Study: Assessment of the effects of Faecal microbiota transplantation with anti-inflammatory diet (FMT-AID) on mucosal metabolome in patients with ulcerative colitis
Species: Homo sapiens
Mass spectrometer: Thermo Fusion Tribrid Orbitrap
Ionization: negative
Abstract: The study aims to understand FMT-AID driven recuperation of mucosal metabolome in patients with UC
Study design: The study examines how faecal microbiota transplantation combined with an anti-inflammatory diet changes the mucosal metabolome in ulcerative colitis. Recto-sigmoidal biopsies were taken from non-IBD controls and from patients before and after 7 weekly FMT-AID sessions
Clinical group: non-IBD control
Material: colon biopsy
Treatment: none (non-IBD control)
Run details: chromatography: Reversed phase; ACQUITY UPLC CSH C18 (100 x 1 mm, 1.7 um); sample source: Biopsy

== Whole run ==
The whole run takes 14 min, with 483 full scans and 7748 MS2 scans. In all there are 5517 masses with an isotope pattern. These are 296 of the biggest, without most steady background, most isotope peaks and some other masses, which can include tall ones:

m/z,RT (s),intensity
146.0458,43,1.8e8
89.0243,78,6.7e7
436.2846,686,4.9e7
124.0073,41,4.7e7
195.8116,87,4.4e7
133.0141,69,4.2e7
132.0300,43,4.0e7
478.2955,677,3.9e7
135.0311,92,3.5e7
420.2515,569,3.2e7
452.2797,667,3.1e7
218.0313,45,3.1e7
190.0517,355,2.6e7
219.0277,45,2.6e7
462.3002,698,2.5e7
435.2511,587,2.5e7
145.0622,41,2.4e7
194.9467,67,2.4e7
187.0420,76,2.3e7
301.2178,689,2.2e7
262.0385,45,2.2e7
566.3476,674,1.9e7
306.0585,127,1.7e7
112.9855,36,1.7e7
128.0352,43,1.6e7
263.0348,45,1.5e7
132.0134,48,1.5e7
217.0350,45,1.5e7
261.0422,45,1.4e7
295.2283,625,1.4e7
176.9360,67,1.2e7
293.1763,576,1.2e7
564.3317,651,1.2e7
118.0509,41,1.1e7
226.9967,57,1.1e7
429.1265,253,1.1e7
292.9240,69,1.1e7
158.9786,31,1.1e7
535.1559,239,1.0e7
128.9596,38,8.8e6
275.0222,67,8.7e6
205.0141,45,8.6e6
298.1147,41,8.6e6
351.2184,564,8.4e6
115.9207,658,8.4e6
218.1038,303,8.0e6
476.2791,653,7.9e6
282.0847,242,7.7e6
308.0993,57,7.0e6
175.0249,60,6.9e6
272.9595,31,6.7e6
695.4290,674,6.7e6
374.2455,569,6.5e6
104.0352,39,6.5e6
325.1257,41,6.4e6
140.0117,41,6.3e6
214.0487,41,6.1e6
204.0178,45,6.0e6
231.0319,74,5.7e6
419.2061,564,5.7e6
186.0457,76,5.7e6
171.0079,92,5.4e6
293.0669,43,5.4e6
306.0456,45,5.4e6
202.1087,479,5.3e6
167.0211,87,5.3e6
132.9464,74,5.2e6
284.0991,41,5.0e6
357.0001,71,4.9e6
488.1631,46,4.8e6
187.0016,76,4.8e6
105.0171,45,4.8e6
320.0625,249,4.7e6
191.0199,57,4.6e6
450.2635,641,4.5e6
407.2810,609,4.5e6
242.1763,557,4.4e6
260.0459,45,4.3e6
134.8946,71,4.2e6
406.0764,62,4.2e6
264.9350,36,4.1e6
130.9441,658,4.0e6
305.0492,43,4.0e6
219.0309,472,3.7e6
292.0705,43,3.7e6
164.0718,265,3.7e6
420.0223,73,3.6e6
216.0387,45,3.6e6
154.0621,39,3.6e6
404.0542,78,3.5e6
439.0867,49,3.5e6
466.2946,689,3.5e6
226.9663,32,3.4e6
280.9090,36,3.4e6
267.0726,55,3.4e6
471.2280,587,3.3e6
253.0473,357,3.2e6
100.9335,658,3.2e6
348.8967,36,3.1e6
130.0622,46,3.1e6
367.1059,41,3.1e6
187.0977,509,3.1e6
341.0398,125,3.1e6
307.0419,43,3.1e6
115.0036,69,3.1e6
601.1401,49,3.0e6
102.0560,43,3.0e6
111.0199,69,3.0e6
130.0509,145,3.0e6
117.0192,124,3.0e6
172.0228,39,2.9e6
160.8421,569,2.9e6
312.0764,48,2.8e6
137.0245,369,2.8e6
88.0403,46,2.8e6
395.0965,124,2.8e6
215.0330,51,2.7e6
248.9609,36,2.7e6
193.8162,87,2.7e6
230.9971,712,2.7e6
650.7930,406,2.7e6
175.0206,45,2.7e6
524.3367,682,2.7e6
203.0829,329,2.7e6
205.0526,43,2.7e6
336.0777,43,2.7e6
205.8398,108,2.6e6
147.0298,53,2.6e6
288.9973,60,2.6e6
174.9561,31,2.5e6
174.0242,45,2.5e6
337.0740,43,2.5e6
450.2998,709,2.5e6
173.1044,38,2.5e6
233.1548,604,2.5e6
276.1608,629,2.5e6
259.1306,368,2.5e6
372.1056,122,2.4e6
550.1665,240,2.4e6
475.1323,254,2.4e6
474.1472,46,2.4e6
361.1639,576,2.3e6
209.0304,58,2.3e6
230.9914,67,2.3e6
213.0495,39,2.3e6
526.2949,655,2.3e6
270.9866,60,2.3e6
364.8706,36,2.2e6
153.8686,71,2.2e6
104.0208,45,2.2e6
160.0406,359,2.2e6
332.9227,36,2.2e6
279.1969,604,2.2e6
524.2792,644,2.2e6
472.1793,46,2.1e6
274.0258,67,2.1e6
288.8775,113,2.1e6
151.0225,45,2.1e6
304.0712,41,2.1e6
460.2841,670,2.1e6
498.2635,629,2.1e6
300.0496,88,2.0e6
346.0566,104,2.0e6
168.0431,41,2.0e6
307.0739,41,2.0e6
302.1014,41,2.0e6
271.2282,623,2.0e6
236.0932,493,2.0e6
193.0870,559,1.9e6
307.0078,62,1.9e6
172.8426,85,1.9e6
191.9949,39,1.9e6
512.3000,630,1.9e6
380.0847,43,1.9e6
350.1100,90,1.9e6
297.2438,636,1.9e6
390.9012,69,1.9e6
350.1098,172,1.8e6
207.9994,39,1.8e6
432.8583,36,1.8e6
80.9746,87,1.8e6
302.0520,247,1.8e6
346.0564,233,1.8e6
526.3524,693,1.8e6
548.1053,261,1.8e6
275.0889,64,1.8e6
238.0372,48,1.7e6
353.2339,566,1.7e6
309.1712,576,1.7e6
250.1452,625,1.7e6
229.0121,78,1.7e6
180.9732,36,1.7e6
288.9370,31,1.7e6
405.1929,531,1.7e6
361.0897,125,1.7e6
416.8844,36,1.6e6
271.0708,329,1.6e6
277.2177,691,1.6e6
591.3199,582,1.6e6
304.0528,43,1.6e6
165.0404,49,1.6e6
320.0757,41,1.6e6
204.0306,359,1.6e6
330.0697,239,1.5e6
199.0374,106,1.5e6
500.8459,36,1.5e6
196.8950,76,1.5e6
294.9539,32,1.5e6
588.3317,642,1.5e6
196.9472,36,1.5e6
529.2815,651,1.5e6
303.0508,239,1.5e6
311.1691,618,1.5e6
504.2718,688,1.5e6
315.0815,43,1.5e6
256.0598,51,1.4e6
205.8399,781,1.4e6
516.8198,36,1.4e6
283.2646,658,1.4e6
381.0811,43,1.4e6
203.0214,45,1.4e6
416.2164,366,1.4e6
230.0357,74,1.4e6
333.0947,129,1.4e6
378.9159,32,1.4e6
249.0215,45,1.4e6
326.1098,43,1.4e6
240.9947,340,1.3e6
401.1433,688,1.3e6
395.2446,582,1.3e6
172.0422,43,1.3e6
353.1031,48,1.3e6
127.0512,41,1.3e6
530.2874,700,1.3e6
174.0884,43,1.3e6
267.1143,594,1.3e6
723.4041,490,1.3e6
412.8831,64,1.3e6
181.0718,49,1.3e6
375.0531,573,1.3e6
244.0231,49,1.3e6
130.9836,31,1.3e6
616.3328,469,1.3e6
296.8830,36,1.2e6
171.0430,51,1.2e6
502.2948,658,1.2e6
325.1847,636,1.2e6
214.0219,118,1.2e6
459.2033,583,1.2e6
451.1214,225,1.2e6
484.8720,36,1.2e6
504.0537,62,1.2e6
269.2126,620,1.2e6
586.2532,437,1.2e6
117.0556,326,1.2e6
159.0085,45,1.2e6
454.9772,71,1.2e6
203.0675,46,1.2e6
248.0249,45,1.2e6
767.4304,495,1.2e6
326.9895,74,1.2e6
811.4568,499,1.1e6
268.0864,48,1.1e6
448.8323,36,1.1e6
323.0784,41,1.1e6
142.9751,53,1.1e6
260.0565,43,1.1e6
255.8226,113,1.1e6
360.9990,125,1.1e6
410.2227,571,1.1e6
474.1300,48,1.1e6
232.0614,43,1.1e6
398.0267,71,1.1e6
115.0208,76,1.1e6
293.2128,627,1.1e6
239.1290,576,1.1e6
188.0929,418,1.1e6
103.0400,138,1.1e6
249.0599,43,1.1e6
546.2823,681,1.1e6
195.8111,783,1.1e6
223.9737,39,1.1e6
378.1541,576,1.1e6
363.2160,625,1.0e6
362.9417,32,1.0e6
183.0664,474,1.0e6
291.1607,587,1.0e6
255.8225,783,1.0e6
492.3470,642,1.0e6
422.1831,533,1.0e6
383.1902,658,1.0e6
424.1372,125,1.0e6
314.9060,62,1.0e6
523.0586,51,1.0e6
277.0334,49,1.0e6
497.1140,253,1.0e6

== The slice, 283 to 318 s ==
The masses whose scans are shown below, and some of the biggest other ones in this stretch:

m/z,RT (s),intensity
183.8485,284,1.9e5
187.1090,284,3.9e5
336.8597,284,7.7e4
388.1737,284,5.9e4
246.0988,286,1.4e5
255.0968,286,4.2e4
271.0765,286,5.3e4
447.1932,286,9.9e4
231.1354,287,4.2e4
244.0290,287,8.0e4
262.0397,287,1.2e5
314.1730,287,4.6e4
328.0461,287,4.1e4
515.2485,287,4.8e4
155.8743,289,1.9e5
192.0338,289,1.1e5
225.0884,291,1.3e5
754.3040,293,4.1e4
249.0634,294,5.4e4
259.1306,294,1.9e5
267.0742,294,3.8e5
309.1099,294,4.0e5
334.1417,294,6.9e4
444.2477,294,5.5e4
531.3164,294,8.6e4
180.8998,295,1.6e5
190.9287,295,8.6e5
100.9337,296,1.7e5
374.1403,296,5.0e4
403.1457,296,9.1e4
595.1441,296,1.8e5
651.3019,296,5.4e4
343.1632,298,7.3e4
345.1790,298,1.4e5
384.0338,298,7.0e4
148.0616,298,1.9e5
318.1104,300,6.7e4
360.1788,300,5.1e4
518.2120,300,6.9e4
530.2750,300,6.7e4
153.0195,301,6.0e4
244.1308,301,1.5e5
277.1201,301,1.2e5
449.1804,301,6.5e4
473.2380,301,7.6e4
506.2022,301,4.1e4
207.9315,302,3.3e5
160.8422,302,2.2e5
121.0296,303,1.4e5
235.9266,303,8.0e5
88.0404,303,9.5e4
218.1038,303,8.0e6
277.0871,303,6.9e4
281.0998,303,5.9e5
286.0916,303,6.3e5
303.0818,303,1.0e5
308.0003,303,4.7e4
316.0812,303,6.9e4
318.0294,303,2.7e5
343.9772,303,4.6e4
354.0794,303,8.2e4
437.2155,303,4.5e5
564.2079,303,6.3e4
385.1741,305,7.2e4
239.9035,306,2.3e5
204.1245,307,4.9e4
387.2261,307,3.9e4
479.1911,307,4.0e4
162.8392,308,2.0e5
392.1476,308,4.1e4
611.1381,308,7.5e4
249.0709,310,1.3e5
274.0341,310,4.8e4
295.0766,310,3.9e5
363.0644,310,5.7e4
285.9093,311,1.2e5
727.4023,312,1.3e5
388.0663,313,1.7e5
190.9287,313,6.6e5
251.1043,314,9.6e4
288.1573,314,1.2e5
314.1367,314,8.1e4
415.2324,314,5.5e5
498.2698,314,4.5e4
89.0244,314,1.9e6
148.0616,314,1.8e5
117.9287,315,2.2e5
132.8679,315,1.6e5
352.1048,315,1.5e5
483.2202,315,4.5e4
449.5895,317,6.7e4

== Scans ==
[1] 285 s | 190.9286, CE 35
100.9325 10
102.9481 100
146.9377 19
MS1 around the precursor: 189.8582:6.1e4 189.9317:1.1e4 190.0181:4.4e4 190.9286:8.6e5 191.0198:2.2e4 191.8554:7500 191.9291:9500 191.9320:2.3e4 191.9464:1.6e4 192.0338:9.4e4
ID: Reads as inorganic or metal-containing ion. (p = 0.80)

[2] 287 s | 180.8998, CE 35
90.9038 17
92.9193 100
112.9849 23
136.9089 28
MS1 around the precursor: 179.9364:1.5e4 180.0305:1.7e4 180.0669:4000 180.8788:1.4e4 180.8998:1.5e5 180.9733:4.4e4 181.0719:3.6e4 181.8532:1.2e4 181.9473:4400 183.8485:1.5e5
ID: Reads as inorganic or metal-containing ion. (p = 0.80)

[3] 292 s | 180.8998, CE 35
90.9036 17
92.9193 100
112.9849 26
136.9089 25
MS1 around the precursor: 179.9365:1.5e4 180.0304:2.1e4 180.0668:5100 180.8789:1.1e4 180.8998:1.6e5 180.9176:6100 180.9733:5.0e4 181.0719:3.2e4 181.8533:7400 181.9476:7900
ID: Reads as inorganic or metal-containing ion. (p = 0.80)

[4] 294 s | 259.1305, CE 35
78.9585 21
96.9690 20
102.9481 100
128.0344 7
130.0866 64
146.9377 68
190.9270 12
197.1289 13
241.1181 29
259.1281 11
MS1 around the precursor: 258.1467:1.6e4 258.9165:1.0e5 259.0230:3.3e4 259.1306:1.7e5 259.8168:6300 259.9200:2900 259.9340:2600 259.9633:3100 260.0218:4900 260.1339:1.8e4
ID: Ion formula C11H19N2O5-; adduct and structure open. Some main peaks are unassigned, so the spectrum may be mixed.

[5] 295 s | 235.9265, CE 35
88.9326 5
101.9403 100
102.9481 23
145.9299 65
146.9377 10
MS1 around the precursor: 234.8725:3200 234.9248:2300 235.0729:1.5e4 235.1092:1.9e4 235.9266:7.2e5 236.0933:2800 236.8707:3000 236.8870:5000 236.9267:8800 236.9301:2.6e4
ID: Reads as inorganic or metal-containing ion. (p = 0.80)

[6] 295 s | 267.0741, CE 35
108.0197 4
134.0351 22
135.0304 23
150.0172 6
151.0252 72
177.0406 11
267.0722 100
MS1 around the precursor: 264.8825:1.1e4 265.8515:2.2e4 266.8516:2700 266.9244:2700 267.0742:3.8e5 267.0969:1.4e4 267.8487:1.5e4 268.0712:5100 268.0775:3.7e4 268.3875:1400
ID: C10H11N4O5-; most likely C10H12N4O5 as [M-H]-. No structure assigned. (p = 0.99).
Ranked candidates for C10H12N4O5 [M-H]-:
  13% O=c1[nH]c2cn(C3CC(O)C(CO)O3)c(=O)nc2[nH]1
  9% O=c1[nH]c(=O)c2ncn(C3CC(O)C(CO)O3)c2[nH]1
  8% O=c1ncc2[nH]c(=O)n(C3CC(O)C(CO)O3)c2[nH]1
  8% O=c1[nH]c(=O)n(C2CC(O)C(CO)O2)c2nc[nH]c12
  8% O=c1[nH]c2ncn(C3CC(O)C(CO)O3)c(=O)c2[nH]1
  54% other
Peak assignments:
  108.0197 C4H2N3O-
  134.0351 C6H4N3O-
  135.0304 C5H3N4O-
  151.0252 C5H3N4O2-
  177.0406 C7H5N4O2- (loss of C3H6O3)
  267.0722 C10H11N4O5- (precursor)

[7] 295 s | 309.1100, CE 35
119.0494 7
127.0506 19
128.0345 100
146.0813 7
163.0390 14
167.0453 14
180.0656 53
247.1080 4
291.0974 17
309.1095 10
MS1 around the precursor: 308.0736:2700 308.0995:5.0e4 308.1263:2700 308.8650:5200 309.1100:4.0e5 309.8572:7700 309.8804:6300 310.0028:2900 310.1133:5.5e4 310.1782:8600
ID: Putatively Glutamyltyrosine (C14H18N2O6, [M-H]-): NC(CCC(=O)NC(Cc1ccc(O)cc1)C(=O)O)C(=O)O.
Peak assignments:
  119.0494 C8H7O-
  127.0506 C5H7N2O2-
  128.0345 C5H6NO3- (piece *C(=O)CCC(N)C(=O)O)
  163.0390 C9H7O3- (piece *C(Cc1ccc(O)cc1)C(=O)O)
  167.0453 C7H7N2O3-
  180.0656 C9H10NO3- (piece *NC(Cc1ccc(O)cc1)C(=O)O)
  247.1080 C13H15N2O3- (loss of CH2O3)
  291.0974 C14H15N2O5- (loss of H2O)
  309.1095 C14H17N2O6- (precursor)

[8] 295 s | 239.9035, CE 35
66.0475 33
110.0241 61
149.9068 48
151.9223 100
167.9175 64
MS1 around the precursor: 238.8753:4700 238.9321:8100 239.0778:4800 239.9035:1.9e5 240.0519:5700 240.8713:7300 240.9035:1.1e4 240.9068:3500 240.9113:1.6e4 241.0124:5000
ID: Reads as inorganic or metal-containing ion. (p = 0.80)

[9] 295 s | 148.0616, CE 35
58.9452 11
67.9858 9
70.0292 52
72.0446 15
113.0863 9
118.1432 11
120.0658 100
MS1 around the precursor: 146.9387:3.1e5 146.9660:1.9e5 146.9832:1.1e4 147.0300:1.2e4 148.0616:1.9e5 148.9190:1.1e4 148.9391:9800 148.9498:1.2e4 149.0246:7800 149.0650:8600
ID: C5H10NO4-; most likely C5H11NO4 as [M-H]-. No structure assigned. (p = 0.95).
Ranked candidates for C5H11NO4 [M-H]-:
  29% N-[1,3-dihydroxy-2-(hydroxymethyl)propan-2-yl]formamide, O=CNC(CO)(CO)CO
  4% N-(2,3,4-trihydroxybutyl)formamide, O=CNCC(O)C(O)CO
  4% N-(1,3,4-trihydroxybutan-2-yl)formamide, O=CNC(CO)C(O)CO
  63% other
Peak assignments:
  70.0292 C3H4NO- (loss of C2H6O3)
  72.0446 C3H6NO- (loss of C2H4O3)
  120.0658 C4H10NO3- (loss of CO)

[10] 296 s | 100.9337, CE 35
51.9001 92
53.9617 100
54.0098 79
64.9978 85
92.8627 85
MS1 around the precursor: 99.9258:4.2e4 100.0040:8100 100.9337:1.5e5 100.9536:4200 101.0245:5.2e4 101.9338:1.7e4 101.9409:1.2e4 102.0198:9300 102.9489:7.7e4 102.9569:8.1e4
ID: Reads as inorganic or metal-containing ion. (p = 0.65)

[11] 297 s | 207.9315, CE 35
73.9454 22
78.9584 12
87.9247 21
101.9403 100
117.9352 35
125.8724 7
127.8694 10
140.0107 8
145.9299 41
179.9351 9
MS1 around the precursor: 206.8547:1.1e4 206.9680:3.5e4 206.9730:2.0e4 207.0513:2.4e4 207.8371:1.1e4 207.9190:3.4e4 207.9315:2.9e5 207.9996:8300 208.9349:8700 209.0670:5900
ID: Reads as inorganic or metal-containing ion. (p = 0.80)

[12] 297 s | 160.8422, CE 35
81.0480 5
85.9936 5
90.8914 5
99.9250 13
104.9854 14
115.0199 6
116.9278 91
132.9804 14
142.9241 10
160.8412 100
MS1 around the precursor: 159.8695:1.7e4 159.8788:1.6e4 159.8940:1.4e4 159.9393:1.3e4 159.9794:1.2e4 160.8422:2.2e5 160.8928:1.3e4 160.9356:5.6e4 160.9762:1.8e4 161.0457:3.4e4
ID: Reads as inorganic or metal-containing ion. (p = 0.80)

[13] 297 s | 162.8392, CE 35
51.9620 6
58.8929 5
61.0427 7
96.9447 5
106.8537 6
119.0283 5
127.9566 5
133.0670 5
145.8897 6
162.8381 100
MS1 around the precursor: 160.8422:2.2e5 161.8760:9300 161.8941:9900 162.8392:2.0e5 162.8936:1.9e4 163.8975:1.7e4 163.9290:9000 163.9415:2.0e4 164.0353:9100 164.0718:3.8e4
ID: Reads as inorganic or metal-containing ion. (p = 0.65)

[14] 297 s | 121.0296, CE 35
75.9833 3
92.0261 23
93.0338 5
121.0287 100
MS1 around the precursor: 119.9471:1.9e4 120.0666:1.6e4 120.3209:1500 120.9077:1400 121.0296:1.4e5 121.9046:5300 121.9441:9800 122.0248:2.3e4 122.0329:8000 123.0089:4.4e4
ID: C7H5O2-; most likely C7H6O2 as [M-H]-. No structure assigned. (p = 0.83).
Ranked candidates for C7H6O2 [M-H]-:
  34% 4-hydroxybenzaldehyde, O=Cc1ccc(O)cc1
  17% 2-Hydroxybenzaldehyde, O=Cc1ccccc1O
  49% other
Peak assignments:
  92.0261 C6H4O-•
  93.0338 C6H5O- (loss of CO)
  121.0287 C7H5O2- (precursor)

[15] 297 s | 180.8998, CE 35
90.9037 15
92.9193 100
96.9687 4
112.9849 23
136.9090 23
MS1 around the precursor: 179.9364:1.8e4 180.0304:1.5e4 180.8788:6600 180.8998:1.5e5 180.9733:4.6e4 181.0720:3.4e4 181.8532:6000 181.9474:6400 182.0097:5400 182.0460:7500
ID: Reads as inorganic or metal-containing ion. (p = 0.80)

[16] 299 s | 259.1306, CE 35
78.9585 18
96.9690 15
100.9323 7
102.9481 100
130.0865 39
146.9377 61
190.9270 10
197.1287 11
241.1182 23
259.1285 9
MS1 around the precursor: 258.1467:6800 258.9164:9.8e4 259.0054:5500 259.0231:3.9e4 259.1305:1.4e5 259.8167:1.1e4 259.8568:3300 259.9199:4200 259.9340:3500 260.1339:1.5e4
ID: Ion formula C11H19N2O5-; adduct and structure open. Some main peaks are unassigned, so the spectrum may be mixed. The spectrum may be mixed.

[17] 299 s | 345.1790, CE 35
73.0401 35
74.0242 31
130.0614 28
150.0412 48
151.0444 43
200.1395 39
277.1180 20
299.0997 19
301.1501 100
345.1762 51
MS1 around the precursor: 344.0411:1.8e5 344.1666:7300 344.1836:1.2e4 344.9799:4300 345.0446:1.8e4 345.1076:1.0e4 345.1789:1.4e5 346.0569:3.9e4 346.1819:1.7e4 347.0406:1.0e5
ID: C14H25N4O6-; most likely C14H26N4O6 as [M-H]-. No structure assigned. (p = 0.97).
Peak assignments:
  73.0401 C2H5N2O-
  74.0242 C2H4NO2-
  130.0614 C4H8N3O2-
  200.1395 C9H18N3O2-
  301.1501 C12H21N4O5- (loss of C2H4O)
  345.1762 C14H25N4O6- (precursor)

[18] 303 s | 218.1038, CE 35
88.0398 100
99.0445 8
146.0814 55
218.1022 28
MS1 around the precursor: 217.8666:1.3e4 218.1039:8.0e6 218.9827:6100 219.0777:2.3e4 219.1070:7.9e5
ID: Best structure, with high confidence: pantothenic acid, CC(C)(CO)C(O)C(=O)NCCC(=O)O (C9H17NO5, [M-H]-). (p = 0.97).
Ranked candidates for C9H17NO5 [M-H]-:
  97% pantothenic acid, CC(C)(CO)C(O)C(=O)NCCC(=O)O
  3% other
Peak assignments:
  88.0398 C3H6NO2-
  99.0445 C5H7O2-
  146.0814 C6H12NO3- (piece *NC(=O)C(O)C(C)(C)CO)
  218.1022 C9H16NO5- (precursor)

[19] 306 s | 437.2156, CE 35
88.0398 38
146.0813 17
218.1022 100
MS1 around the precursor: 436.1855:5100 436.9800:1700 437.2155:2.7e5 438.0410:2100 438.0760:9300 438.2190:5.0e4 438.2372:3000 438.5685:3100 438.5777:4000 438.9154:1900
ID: Comes out with scan 18, and the two masses fit one molecule, C9H17NO5, as [M-H]- there and [2M-H]- here. That would make the ion C18H33N2O10-.
Peak assignments:
  88.0398 C3H6NO2-
  146.0813 C6H12NO3-
  218.1022 C9H16NO5-

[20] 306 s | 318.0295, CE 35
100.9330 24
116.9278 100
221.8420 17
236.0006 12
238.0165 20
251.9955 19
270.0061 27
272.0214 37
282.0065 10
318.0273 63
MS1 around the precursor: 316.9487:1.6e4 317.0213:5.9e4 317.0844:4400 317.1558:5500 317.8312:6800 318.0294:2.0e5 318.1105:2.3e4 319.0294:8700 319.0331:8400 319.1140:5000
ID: Mass differences fit 2 H2O to 282.0065, CH2O2 to 272.0214.

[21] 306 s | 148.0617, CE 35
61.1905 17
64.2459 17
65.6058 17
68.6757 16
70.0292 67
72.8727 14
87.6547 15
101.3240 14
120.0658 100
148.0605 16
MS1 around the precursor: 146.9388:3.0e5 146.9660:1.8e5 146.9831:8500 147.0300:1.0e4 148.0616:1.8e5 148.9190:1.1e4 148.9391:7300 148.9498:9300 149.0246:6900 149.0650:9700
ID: Best ion formula, uncertain: C5H10NO4-. (p = 0.64).
Ranked candidates for C5H11NO4 [M-H]-:
  19% N-[1,3-dihydroxy-2-(hydroxymethyl)propan-2-yl]formamide, O=CNC(CO)(CO)CO
  4% N-(2,3,4-trihydroxybutyl)formamide, O=CNCC(O)C(O)CO
  77% other
Peak assignments:
  70.0292 C3H4NO- (loss of C2H6O3)
  120.0658 C4H10NO3- (loss of CO)
  148.0605 C5H10NO4- (precursor)

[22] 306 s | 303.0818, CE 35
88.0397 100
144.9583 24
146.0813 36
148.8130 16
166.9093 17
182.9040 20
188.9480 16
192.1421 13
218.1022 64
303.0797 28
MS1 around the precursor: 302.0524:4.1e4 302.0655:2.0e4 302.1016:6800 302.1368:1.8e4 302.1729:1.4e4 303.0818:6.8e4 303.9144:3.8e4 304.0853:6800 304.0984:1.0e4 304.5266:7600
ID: Ion formula C9H16N2NaO8-; adduct and structure open. This ion alone may not settle the call. (p = 0.94).
Peak assignments:
  88.0397 C3H6NO2-
  146.0813 C6H12NO3-
  303.0797 C9H16N2NaO8- (precursor)

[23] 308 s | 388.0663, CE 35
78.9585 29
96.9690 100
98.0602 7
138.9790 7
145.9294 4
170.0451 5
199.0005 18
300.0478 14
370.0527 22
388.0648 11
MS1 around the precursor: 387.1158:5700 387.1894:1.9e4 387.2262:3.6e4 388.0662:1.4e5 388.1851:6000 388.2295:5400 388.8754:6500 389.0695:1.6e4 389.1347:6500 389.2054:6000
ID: [M-H]- of C11H20NO12P; best candidate, uncertain: 5-N-Acetyl-9-O-phospho-neuraminic acid, CC(=O)NC1C(O)CC(O)(C(=O)O)OC1C(O)C(O)COP(=O)(O)O. (p = 0.68).
Ranked candidates for C11H20NO12P [M-H]-:
  68% 5-N-Acetyl-9-O-phospho-neuraminic acid, CC(=O)NC1C(O)CC(O)(C(=O)O)OC1C(O)C(O)COP(=O)(O)O
  14% CC(=O)NC(C(O)CC(=O)C(=O)O)C(O)C(O)C(O)COP(=O)(O)O
  18% other
Peak assignments:
  78.9585 O3P-
  96.9690 H2O4P-
  98.0602 C5H8NO-
  138.9790 C2H4O5P-
  170.0451 C7H8NO4-
  199.0005 C4H8O7P-
  300.0478 C8H15NO9P- (loss of C3H4O3)
  370.0527 C11H17NO11P- (loss of H2O)
  388.0648 C11H19NO12P- (precursor)

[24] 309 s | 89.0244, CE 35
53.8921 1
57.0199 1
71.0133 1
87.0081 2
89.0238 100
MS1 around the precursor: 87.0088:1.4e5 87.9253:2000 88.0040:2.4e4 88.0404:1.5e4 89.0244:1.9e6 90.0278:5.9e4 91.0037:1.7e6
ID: Ion formula C3H5O3-; adduct and structure open. A better scan would help confirm this.

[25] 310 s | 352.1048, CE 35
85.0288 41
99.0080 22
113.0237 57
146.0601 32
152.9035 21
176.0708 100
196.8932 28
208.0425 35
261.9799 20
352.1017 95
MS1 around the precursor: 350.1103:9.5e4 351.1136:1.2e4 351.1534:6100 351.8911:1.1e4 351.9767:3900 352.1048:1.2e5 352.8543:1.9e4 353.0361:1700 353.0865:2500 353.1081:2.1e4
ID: C16H18NO8-; most likely C16H19NO8 as [M-H]-. No structure assigned. (p = 0.97).
Ranked candidates for C16H19NO8 [M-H]-:
  13% O=C(O)C1OC(Oc2ccc3[nH]cc(CCO)c3c2)C(O)C(O)C1O
  87% other
Peak assignments:
  85.0288 C4H5O2-
  99.0080 C4H3O3-
  113.0237 C5H5O3-
  146.0601 C9H8NO-
  176.0708 C10H10NO2-
  352.1017 C16H18NO8- (precursor)

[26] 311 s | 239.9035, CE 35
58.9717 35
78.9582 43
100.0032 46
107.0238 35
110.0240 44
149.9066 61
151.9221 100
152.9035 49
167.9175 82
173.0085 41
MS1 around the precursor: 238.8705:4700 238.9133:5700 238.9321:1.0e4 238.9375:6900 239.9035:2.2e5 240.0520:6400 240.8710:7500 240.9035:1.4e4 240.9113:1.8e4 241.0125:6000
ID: Reads as inorganic or metal-containing ion. A better scan would help confirm this. (p = 0.78)

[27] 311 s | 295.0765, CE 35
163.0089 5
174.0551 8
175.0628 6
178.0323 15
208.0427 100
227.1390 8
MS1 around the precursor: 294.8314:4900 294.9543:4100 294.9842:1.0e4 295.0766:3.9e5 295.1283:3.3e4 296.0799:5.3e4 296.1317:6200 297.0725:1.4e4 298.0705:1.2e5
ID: Best ion formula, uncertain: C13H15N2O4S-. (p = 0.58).
Peak assignments:
  174.0551 C10H8NO2-
  178.0323 C9H8NOS-
  208.0427 C10H10NO2S- (loss of C3H5NO2)

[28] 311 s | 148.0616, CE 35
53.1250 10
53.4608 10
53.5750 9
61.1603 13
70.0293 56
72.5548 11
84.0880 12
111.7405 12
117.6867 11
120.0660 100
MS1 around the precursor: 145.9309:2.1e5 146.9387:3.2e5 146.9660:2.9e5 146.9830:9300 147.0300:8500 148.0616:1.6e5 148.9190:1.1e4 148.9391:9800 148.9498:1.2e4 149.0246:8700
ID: Ion formula C5H10NO4-; adduct and structure open. (p = 0.91).
Peak assignments:
  70.0293 C3H4NO- (loss of C2H6O3)
  120.0660 C4H10NO3- (loss of CO)

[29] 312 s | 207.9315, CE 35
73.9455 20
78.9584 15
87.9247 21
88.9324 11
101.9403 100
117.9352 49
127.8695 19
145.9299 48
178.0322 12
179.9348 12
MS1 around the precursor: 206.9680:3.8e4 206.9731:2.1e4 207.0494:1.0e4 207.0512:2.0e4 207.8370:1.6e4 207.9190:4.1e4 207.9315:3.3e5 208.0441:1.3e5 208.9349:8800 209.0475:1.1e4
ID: Reads as inorganic or metal-containing ion. (p = 0.80)

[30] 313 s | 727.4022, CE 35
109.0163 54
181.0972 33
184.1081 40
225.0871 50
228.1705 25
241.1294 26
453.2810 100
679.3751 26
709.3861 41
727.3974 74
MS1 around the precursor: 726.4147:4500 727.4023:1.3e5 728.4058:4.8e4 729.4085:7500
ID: C32H55N8O11-; most likely C32H56N8O11 as [M-H]-. No structure assigned. (p = 0.96).
Ranked candidates for C32H56N8O11 [M-H]-:
  11% CC(C)CC(NC(=O)C(N)C(C)C)C(=O)NC(CO)C(=O)N1CCCC1C(=O)NC(C)C(=O)NC(CC(=O)O)C(=O)NC(CCCCN)C(=O)O
  89% other
Peak assignments:
  109.0163 C5H3NO2-•
  181.0972 C9H13N2O2-
  184.1081 C8H14N3O2-
  225.0871 C10H13N2O4-
  228.1705 C11H22N3O2-
  241.1294 C10H17N4O3-
  453.2810 C21H37N6O5-
  679.3751 C31H51N8O9- (loss of CH4O2)
  709.3861 C32H53N8O10- (loss of H2O)
  727.3974 C32H55N8O11- (precursor)

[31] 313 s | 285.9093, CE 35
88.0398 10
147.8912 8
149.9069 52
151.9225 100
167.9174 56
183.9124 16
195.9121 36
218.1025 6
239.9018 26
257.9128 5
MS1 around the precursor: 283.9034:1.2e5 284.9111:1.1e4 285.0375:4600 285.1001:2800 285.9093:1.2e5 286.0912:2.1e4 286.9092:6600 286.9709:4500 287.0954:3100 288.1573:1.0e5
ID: Reads as inorganic or metal-containing ion. (p = 0.80)

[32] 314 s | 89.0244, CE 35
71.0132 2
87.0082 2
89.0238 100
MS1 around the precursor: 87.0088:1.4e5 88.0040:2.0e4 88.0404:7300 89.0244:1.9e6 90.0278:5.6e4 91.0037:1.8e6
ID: Ion formula C3H5O3-; adduct and structure open. A better scan would help confirm this.

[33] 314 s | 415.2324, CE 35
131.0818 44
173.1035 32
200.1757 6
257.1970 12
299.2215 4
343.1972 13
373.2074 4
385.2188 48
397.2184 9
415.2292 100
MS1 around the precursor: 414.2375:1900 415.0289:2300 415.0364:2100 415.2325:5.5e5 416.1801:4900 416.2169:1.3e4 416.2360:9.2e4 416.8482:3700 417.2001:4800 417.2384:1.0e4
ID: C17H31N6O6-; most likely C17H32N6O6 as [M-H]-. No structure assigned. (p = 0.98).
Peak assignments:
  131.0818 C5H11N2O2-
  173.1035 C6H13N4O2-
  200.1757 C10H22N3O-
  257.1970 C12H25N4O2-
  343.1972 C15H27N4O5- (loss of C2H4N2O)
  373.2074 C16H29N4O6- (loss of CH2N2)
  385.2188 C16H29N6O5- (loss of CH2O)
  397.2184 C17H29N6O5- (loss of H2O)
  415.2292 C17H31N6O6- (precursor)

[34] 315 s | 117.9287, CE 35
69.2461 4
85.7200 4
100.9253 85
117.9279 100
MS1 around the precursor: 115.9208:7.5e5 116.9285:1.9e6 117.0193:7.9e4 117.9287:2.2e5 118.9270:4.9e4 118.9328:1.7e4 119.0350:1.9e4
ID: Reads as inorganic or metal-containing ion. A better scan would help confirm this. (p = 0.78)

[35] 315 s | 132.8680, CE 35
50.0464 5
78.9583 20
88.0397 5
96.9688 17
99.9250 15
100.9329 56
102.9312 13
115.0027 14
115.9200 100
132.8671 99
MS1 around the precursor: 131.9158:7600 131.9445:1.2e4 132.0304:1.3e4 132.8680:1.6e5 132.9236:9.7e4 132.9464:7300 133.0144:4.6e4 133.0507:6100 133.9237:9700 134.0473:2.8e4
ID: Unassigned. The spectrum may be mixed.

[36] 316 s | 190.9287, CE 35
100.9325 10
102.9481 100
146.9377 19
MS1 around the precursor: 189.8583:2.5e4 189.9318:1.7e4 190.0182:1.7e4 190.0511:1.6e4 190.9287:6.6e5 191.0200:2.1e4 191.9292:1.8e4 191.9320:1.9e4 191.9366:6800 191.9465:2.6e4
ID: Reads as inorganic or metal-containing ion. (p = 0.80)

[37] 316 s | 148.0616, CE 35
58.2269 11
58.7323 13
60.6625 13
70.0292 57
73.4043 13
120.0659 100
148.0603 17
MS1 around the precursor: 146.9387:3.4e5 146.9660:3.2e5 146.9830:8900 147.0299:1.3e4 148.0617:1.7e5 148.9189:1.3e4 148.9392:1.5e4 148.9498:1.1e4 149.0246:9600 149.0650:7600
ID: Best ion formula, uncertain: C5H10NO4-. (p = 0.57).
Ranked candidates for C5H11NO4 [M-H]-:
  14% N-[1,3-dihydroxy-2-(hydroxymethyl)propan-2-yl]formamide, O=CNC(CO)(CO)CO
  4% N-(2,3,4-trihydroxybutyl)formamide, O=CNCC(O)C(O)CO
  82% other
Peak assignments:
  70.0292 C3H4NO- (loss of C2H6O3)
  120.0659 C4H10NO3- (loss of CO)
  148.0603 C5H10NO4- (precursor)

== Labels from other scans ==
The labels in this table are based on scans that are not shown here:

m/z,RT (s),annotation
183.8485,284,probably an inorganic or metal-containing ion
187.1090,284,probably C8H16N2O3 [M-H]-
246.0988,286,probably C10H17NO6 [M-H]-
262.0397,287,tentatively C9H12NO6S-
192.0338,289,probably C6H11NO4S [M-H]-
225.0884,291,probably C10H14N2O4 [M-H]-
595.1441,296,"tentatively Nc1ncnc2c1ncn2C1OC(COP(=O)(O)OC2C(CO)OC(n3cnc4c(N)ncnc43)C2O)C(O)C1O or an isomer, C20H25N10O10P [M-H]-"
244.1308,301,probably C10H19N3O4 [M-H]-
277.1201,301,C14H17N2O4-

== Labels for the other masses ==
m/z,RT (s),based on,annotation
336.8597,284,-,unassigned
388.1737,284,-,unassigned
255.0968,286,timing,probably [M-H+HCOONa]- of the molecule that gives 187.1090 (C8H16N2O3)
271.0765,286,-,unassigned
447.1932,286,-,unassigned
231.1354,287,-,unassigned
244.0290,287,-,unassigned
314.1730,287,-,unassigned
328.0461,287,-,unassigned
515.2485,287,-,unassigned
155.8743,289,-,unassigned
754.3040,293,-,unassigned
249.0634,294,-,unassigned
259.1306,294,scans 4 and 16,probably C11H19N2O5- (the spectrum may be mixed)
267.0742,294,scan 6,probably C10H12N4O5 [M-H]-
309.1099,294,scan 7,"putatively Glutamyltyrosine, C14H18N2O6 [M-H]-"
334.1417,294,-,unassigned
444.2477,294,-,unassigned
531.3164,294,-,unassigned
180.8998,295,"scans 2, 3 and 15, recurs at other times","probably an inorganic or metal-containing ion (perhaps background, or a peak's tail)"
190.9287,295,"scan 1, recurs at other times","probably an inorganic or metal-containing ion (perhaps background, or a peak's tail)"
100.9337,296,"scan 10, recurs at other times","probably an inorganic or metal-containing ion (perhaps background, or a peak's tail)"
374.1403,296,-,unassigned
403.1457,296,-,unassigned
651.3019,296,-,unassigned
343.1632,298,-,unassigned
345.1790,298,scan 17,probably C14H26N4O6 [M-H]-
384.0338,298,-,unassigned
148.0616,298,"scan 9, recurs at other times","probably C5H11NO4 [M-H]- (perhaps background, or a peak's tail)"
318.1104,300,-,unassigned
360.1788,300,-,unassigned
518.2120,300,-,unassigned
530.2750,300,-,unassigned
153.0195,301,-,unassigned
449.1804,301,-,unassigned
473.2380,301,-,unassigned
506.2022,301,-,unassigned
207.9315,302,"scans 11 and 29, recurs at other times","probably an inorganic or metal-containing ion (perhaps background, or a peak's tail)"
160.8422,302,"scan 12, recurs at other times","probably an inorganic or metal-containing ion (perhaps background, or a peak's tail)"
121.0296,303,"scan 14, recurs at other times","probably C7H6O2 [M-H]- (perhaps background, or a peak's tail)"
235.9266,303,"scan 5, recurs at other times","probably an inorganic or metal-containing ion (perhaps background, or a peak's tail)"
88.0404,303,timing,probably an in-source fragment of the molecule that gives 218.1038 (pantothenic acid)
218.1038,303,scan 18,"pantothenic acid, C9H17NO5 [M-H]-"
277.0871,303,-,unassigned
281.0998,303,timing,probably [M+NO3]- of the molecule that gives 218.1038 (pantothenic acid)
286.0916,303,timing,probably [M-H+HCOONa]- of the molecule that gives 218.1038 (pantothenic acid)
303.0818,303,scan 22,probably C9H16N2NaO8-
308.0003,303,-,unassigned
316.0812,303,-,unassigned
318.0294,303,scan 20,unassigned
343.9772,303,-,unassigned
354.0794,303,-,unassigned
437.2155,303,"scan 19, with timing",probably [2M-H]- of the molecule that gives 218.1038 (pantothenic acid)
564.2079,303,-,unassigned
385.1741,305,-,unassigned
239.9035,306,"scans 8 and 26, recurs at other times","probably an inorganic or metal-containing ion (perhaps background, or a peak's tail)"
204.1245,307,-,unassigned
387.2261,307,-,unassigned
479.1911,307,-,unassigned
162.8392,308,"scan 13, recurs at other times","probably an inorganic or metal-containing ion (perhaps background, or a peak's tail)"
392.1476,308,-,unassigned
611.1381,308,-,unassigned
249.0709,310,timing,probably [M-H]- of the molecule that gives 295.0766 (tentatively C12H14N2O2S)
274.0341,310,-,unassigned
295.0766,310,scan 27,"tentatively C13H15N2O4S-, which with 249.0709 and 363.0644 fits [M+HCOO]- of C12H14N2O2S"
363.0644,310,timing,probably [M+HCOO+HCOONa]- of the molecule that gives 295.0766 (tentatively C12H14N2O2S)
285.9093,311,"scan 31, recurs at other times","probably an inorganic or metal-containing ion (perhaps background, or a peak's tail)"
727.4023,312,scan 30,probably C32H56N8O11 [M-H]-
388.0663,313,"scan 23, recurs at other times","tentatively 5-N-Acetyl-9-O-phospho-neuraminic acid, C11H20NO12P [M-H]- (perhaps background, or a peak's tail)"
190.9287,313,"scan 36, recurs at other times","probably an inorganic or metal-containing ion (perhaps background, or a peak's tail)"
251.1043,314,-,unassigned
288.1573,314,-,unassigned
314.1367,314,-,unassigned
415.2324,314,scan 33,probably C17H32N6O6 [M-H]-
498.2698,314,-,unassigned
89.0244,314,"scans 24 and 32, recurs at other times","probably C3H5O3- (perhaps background, or a peak's tail)"
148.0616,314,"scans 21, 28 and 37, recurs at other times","tentatively C5H10NO4- (perhaps background, or a peak's tail)"
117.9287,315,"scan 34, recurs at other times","probably an inorganic or metal-containing ion (perhaps background, or a peak's tail)"
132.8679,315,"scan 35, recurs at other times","unassigned (perhaps background, or a peak's tail)"
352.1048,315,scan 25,probably C16H19NO8 [M-H]-
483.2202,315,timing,probably [M-H+HCOONa]- of the molecule that gives 415.2324 (C17H32N6O6)
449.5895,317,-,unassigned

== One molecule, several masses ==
- At 284 s, 2 masses probably come from one molecule, C8H16N2O3: 187.1090 [M-H]- and 255.0968 [M-H+HCOONa]-.
- At 303 s, 5 masses probably come from one molecule, pantothenic acid (C9H17NO5): 218.1038 [M-H]-, 281.0998 [M+NO3]-, 286.0916 [M-H+HCOONa]-, 437.2155 [2M-H]- and 88.0404 fragment.
- At 310 s, 3 masses probably come from one molecule, C12H14N2O2S: 295.0766 [M+HCOO]-, 249.0709 [M-H]- and 363.0644 [M+HCOO+HCOONa]-.
- At 314 s, 2 masses probably come from one molecule, C17H32N6O6: 415.2324 [M-H]- and 483.2202 [M-H+HCOONa]-.